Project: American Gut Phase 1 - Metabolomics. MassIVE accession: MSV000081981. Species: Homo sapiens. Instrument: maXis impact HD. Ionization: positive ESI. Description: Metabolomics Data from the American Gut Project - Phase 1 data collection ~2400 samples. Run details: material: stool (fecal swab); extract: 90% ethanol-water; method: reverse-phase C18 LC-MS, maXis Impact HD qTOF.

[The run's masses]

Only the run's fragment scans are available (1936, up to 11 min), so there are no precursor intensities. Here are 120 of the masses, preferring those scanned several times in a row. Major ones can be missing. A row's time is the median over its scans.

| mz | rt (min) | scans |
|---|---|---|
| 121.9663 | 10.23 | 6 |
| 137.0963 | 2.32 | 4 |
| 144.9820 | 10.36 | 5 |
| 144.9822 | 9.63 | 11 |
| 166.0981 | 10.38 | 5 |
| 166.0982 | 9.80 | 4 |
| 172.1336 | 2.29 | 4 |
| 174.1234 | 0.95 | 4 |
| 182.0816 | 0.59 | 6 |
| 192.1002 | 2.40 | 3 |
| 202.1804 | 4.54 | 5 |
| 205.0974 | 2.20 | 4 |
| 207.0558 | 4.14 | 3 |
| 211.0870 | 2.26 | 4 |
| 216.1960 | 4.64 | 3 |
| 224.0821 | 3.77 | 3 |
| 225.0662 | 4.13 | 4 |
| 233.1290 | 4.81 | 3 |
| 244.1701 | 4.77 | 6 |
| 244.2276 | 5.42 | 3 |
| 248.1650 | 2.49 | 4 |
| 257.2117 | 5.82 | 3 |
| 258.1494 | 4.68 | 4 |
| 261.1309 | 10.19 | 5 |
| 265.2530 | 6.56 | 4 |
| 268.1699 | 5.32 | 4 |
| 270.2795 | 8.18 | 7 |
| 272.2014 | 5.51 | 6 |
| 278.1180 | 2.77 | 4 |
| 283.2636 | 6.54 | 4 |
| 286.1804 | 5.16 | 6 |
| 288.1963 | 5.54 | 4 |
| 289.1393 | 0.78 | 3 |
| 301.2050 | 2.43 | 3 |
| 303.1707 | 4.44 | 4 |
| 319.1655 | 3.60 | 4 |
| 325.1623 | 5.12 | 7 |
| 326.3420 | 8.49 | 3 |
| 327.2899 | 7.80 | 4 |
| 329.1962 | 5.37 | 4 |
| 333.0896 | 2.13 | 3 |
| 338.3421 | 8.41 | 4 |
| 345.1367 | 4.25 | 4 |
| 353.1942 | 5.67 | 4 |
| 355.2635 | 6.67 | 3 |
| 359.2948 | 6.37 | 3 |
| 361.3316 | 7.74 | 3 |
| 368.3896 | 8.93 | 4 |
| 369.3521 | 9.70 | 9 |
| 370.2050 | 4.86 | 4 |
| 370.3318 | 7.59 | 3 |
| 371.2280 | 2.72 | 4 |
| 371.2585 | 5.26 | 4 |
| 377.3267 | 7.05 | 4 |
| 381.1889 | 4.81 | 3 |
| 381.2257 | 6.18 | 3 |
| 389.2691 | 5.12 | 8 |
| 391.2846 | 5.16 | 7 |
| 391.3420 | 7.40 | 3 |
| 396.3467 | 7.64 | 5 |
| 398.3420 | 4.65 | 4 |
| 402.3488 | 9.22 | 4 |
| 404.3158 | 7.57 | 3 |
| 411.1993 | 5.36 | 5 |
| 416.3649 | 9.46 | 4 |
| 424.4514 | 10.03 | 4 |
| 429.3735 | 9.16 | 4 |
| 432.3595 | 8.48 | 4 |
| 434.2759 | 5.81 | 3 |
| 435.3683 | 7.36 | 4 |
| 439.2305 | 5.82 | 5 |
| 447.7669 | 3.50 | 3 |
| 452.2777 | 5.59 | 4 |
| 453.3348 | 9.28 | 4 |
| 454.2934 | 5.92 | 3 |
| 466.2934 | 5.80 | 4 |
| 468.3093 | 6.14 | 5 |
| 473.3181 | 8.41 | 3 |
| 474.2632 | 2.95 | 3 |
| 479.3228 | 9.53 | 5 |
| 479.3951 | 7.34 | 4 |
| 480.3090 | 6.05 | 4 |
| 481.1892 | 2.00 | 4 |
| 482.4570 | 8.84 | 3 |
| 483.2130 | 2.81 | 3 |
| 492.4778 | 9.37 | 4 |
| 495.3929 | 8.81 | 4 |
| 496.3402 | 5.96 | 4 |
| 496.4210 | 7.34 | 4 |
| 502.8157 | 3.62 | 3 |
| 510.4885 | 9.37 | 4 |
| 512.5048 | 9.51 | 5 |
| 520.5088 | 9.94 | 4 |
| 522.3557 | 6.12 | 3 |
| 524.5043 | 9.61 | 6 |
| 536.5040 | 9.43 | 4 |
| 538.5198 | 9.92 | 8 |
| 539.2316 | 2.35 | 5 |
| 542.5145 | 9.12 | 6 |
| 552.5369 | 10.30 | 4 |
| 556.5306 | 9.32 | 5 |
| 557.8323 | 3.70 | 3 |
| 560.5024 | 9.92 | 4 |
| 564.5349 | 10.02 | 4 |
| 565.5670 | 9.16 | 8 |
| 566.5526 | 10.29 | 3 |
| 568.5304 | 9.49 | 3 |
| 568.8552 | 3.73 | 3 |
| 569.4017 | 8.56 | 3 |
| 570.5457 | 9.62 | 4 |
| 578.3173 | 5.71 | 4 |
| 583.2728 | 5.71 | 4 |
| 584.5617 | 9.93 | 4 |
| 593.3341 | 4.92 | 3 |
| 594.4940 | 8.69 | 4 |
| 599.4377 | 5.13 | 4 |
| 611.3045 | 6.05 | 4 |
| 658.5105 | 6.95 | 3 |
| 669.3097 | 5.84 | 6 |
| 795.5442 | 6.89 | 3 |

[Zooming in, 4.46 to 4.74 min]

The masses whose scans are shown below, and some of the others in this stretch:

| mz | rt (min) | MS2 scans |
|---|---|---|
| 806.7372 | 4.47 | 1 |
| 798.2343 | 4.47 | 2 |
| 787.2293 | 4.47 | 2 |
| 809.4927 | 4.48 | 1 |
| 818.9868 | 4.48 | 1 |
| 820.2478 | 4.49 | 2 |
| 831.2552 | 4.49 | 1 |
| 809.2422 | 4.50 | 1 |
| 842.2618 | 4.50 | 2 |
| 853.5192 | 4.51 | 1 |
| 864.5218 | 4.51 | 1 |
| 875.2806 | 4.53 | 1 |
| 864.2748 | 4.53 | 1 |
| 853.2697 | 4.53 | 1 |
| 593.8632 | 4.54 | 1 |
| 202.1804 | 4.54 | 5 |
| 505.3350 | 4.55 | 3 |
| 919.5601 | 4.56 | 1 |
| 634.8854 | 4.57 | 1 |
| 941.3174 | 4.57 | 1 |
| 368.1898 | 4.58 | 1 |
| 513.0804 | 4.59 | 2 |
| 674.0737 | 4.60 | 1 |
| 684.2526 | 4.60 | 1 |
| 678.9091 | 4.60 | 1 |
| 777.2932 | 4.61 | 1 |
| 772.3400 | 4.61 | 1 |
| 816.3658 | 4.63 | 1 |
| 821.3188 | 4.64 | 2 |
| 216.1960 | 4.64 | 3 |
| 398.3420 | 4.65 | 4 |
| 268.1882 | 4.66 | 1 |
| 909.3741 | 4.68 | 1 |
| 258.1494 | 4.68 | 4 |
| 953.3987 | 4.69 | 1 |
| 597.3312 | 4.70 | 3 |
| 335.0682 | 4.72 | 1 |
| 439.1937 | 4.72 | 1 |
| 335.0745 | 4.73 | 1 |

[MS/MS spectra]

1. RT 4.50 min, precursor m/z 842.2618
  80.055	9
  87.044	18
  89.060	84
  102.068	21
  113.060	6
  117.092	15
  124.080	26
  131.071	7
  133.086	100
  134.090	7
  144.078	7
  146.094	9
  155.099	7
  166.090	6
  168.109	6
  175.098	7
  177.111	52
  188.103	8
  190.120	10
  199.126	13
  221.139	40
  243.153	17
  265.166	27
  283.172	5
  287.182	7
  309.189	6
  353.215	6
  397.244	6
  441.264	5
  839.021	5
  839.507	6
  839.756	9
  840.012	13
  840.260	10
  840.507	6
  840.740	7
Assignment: By mass alone: 117.092 C6H13O2+, 113.060 C6H9O2+, 89.060 C4H9O2+, 87.044 C4H7O2+.

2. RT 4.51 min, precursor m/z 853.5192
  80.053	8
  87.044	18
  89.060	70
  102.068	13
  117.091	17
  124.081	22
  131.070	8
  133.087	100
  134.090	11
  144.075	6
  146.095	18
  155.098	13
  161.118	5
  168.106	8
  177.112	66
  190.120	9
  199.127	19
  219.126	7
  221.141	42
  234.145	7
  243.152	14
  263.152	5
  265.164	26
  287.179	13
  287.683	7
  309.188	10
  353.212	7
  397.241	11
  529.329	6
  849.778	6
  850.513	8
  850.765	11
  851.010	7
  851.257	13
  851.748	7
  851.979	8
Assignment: By mass alone: 161.118 C8H17O3+, 89.060 C4H9O2+, 87.044 C4H7O2+.

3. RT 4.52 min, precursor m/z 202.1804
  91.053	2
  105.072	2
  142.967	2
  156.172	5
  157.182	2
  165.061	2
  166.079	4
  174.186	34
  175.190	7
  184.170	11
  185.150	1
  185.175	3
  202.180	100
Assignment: Ion C11H24NO2+, likely [M+H]+ of C11H23NO2; structure open. A better scan would help confirm this.
Peaks:
174.186: C10H24NO+ loss of CO
184.170: C11H22NO+ loss of H2O
202.180: C11H24NO2+ precursor

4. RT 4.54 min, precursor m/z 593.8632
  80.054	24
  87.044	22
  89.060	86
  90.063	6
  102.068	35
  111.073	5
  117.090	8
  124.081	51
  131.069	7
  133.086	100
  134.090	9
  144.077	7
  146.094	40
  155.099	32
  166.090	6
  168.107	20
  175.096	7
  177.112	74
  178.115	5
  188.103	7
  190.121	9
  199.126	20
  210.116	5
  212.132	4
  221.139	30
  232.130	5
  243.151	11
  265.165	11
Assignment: By mass alone: 144.077 C5H10N3O2+, 89.060 C4H9O2+, 87.044 C4H7O2+.

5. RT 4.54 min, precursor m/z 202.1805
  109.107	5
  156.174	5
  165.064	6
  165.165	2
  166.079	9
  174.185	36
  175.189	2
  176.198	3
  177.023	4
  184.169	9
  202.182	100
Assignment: Ion C11H24NO2+, likely [M+H]+ of C11H23NO2; structure open. A better scan would help confirm this.
Peaks:
156.174: C10H22N+ loss of CH2O2
174.185: C10H24NO+ loss of CO
202.182: C11H24NO2+ precursor

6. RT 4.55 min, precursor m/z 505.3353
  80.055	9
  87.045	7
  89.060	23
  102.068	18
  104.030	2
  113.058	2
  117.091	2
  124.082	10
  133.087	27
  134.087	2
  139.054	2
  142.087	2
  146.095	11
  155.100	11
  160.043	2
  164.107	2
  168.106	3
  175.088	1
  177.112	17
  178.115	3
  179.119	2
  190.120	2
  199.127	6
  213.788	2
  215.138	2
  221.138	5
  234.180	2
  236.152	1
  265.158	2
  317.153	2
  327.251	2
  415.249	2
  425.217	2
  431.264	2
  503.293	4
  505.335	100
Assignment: By mass alone: 164.107 C10H14NO+, 117.091 C6H13O2+, 89.060 C4H9O2+.

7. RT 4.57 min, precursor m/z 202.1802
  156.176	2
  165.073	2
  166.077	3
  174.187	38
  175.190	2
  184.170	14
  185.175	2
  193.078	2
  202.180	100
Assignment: Ion formula C11H24NO2+; adduct and structure open. A better scan would help confirm this.

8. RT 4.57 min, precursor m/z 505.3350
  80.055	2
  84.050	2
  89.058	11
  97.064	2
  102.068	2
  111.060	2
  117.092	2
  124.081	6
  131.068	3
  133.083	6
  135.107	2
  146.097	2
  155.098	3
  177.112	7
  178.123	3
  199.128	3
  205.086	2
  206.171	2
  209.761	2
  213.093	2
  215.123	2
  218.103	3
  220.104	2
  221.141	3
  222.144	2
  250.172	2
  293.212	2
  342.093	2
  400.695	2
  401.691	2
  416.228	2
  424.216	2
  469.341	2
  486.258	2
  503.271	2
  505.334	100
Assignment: By mass alone: 146.097 C10H12N+, 117.092 C6H13O2+.

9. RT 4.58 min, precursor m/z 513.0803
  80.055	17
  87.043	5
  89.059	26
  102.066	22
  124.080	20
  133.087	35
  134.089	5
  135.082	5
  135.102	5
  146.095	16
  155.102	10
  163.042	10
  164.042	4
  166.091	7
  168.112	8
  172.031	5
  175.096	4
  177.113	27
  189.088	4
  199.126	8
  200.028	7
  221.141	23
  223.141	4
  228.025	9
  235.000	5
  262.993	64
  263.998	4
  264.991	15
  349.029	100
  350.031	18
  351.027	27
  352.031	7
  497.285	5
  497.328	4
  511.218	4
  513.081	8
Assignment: Neutral losses: C6H10O5 to 351.027. By mass alone: 102.066 C3H8N3O+.

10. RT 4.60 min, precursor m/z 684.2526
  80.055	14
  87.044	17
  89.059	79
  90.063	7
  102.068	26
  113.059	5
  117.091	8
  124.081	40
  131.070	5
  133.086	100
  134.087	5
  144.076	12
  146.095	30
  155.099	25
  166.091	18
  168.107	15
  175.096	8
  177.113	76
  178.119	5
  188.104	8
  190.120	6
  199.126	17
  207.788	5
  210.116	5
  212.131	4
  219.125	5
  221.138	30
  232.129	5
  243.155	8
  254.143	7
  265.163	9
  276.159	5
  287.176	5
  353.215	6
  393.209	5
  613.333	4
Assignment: By mass alone: 117.091 C6H13O2+, 89.059 C4H9O2+, 87.044 C4H7O2+.

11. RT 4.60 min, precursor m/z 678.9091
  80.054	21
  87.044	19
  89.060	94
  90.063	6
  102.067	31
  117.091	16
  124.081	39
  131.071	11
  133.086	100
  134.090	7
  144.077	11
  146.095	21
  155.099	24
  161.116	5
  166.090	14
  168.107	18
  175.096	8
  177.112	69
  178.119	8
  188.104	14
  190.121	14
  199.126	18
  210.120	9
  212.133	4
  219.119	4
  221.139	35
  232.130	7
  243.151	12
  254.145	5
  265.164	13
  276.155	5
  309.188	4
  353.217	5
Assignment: By mass alone: 144.077 C5H10N3O2+, 131.071 C6H11O3+, 117.091 C6H13O2+, 89.060 C4H9O2+, 87.044 C4H7O2+.

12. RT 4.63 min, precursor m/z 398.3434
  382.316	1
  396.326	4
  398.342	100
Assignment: Ion formula C27H44NO+; adduct and structure open.

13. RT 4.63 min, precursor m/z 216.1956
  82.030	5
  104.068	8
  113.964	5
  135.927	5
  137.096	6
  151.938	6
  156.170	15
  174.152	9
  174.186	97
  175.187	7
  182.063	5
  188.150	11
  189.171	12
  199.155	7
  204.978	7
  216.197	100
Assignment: Best ion formula, uncertain: C12H26NO2+.
Peaks:
174.186: C10H24NO+ loss of C2H2O
216.197: C12H26NO2+ precursor

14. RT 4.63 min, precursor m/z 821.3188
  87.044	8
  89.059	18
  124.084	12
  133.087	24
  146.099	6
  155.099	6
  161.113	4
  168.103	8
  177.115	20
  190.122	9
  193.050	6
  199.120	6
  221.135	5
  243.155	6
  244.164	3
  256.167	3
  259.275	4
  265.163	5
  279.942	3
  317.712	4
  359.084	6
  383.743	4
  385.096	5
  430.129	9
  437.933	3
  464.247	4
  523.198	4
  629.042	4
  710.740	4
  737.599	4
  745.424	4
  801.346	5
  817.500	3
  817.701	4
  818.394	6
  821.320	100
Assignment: By mass alone: 87.044 C4H7O2+.

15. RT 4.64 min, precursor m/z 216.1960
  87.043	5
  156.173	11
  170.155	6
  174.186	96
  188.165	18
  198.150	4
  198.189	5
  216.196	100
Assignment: Ion C12H26NO2+, likely [M+H]+ of C12H25NO2; structure open. A better scan would help confirm this.
Peaks:
174.186: C10H24NO+ loss of C2H2O
188.165: C10H22NO2+ loss of C2H4
216.196: C12H26NO2+ precursor
Chance of each structure for C12H25NO2 [M+H]+:
CC(=O)NCCCCCCCCCCO (in silico), p=13%
CCCCCCCCN(CCO)C(C)=O (in silico), p=4%
not listed, p=83%

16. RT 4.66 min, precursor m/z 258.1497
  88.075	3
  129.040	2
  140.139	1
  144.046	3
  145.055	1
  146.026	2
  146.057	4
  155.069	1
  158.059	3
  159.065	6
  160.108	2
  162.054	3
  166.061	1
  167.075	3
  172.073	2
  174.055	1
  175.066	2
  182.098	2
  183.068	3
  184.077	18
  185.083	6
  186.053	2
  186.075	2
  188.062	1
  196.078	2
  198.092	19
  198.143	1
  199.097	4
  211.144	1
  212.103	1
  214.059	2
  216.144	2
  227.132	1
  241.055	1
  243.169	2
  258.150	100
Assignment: Ion formula C16H20NO2+; adduct and structure open. A better scan would help confirm this.

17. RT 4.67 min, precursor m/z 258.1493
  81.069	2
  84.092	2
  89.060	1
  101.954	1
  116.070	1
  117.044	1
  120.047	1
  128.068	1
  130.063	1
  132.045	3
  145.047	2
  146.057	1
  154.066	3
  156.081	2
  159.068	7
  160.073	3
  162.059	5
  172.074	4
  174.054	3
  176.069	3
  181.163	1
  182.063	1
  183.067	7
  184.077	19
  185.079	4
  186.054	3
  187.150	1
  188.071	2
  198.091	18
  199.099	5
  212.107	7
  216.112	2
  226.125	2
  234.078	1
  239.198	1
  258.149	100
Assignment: Neutral losses: C2H6O to 212.107. By mass alone: 156.081 C11H10N+, 81.069 C6H9+.

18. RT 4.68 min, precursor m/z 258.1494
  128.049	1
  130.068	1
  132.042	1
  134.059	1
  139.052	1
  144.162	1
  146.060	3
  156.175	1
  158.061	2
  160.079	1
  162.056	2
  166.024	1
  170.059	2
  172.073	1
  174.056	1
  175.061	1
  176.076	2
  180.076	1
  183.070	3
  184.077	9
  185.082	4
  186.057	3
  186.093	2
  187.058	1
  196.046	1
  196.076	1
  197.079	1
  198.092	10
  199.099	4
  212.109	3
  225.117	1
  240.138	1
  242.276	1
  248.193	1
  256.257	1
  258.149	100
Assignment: No confident match or formula.

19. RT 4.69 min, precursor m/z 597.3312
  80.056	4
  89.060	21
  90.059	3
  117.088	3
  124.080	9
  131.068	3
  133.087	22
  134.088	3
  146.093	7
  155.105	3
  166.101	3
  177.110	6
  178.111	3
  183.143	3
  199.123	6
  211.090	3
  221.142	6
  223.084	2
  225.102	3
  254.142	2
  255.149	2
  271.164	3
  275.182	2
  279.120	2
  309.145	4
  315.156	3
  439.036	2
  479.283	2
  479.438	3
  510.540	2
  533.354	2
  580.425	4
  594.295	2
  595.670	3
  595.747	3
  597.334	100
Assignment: By mass alone: 89.060 C4H9O2+.

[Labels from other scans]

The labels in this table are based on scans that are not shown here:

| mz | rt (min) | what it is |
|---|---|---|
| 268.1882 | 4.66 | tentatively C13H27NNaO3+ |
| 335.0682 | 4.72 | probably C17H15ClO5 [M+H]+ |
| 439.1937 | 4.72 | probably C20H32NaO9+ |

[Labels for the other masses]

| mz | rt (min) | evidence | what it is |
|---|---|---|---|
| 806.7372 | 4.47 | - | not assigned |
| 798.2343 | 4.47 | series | probably an ethoxylated polymer, one of a series 44.026 Da apart in neutral mass |
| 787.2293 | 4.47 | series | probably an ethoxylated polymer, one of a series 44.026 Da apart in neutral mass |
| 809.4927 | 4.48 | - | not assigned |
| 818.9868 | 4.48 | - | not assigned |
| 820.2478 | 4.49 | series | probably an ethoxylated polymer, one of a series 44.026 Da apart in neutral mass |
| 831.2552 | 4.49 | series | probably an ethoxylated polymer, one of a series 44.026 Da apart in neutral mass |
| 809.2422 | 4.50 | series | probably an ethoxylated polymer, one of a series 44.026 Da apart in neutral mass |
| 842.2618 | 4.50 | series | probably an ethoxylated polymer, one of a series 44.026 Da apart in neutral mass |
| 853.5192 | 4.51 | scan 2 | not assigned |
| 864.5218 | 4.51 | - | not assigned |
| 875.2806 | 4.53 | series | probably an ethoxylated polymer, one of a series 44.026 Da apart in neutral mass |
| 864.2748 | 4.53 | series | probably an ethoxylated polymer, one of a series 44.026 Da apart in neutral mass |
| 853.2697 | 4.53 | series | probably an ethoxylated polymer, one of a series 44.026 Da apart in neutral mass |
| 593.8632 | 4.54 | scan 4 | not assigned |
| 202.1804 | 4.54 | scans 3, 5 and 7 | probably C11H23NO2 [M+H]+ |
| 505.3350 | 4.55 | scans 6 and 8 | not assigned |
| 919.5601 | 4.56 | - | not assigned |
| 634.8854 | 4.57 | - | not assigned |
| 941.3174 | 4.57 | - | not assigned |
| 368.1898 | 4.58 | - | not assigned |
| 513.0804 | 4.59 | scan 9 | not assigned |
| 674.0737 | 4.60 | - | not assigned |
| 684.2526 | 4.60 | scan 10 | not assigned |
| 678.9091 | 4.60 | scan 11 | not assigned |
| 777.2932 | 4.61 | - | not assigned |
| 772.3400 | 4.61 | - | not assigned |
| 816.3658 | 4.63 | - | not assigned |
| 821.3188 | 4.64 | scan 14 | not assigned |
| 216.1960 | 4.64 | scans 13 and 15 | probably C12H25NO2 [M+H]+ |
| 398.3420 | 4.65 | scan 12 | probably C27H44NO+ |
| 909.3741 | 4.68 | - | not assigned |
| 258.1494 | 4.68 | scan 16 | probably C16H20NO2+ |
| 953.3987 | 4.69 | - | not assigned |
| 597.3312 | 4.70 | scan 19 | not assigned |
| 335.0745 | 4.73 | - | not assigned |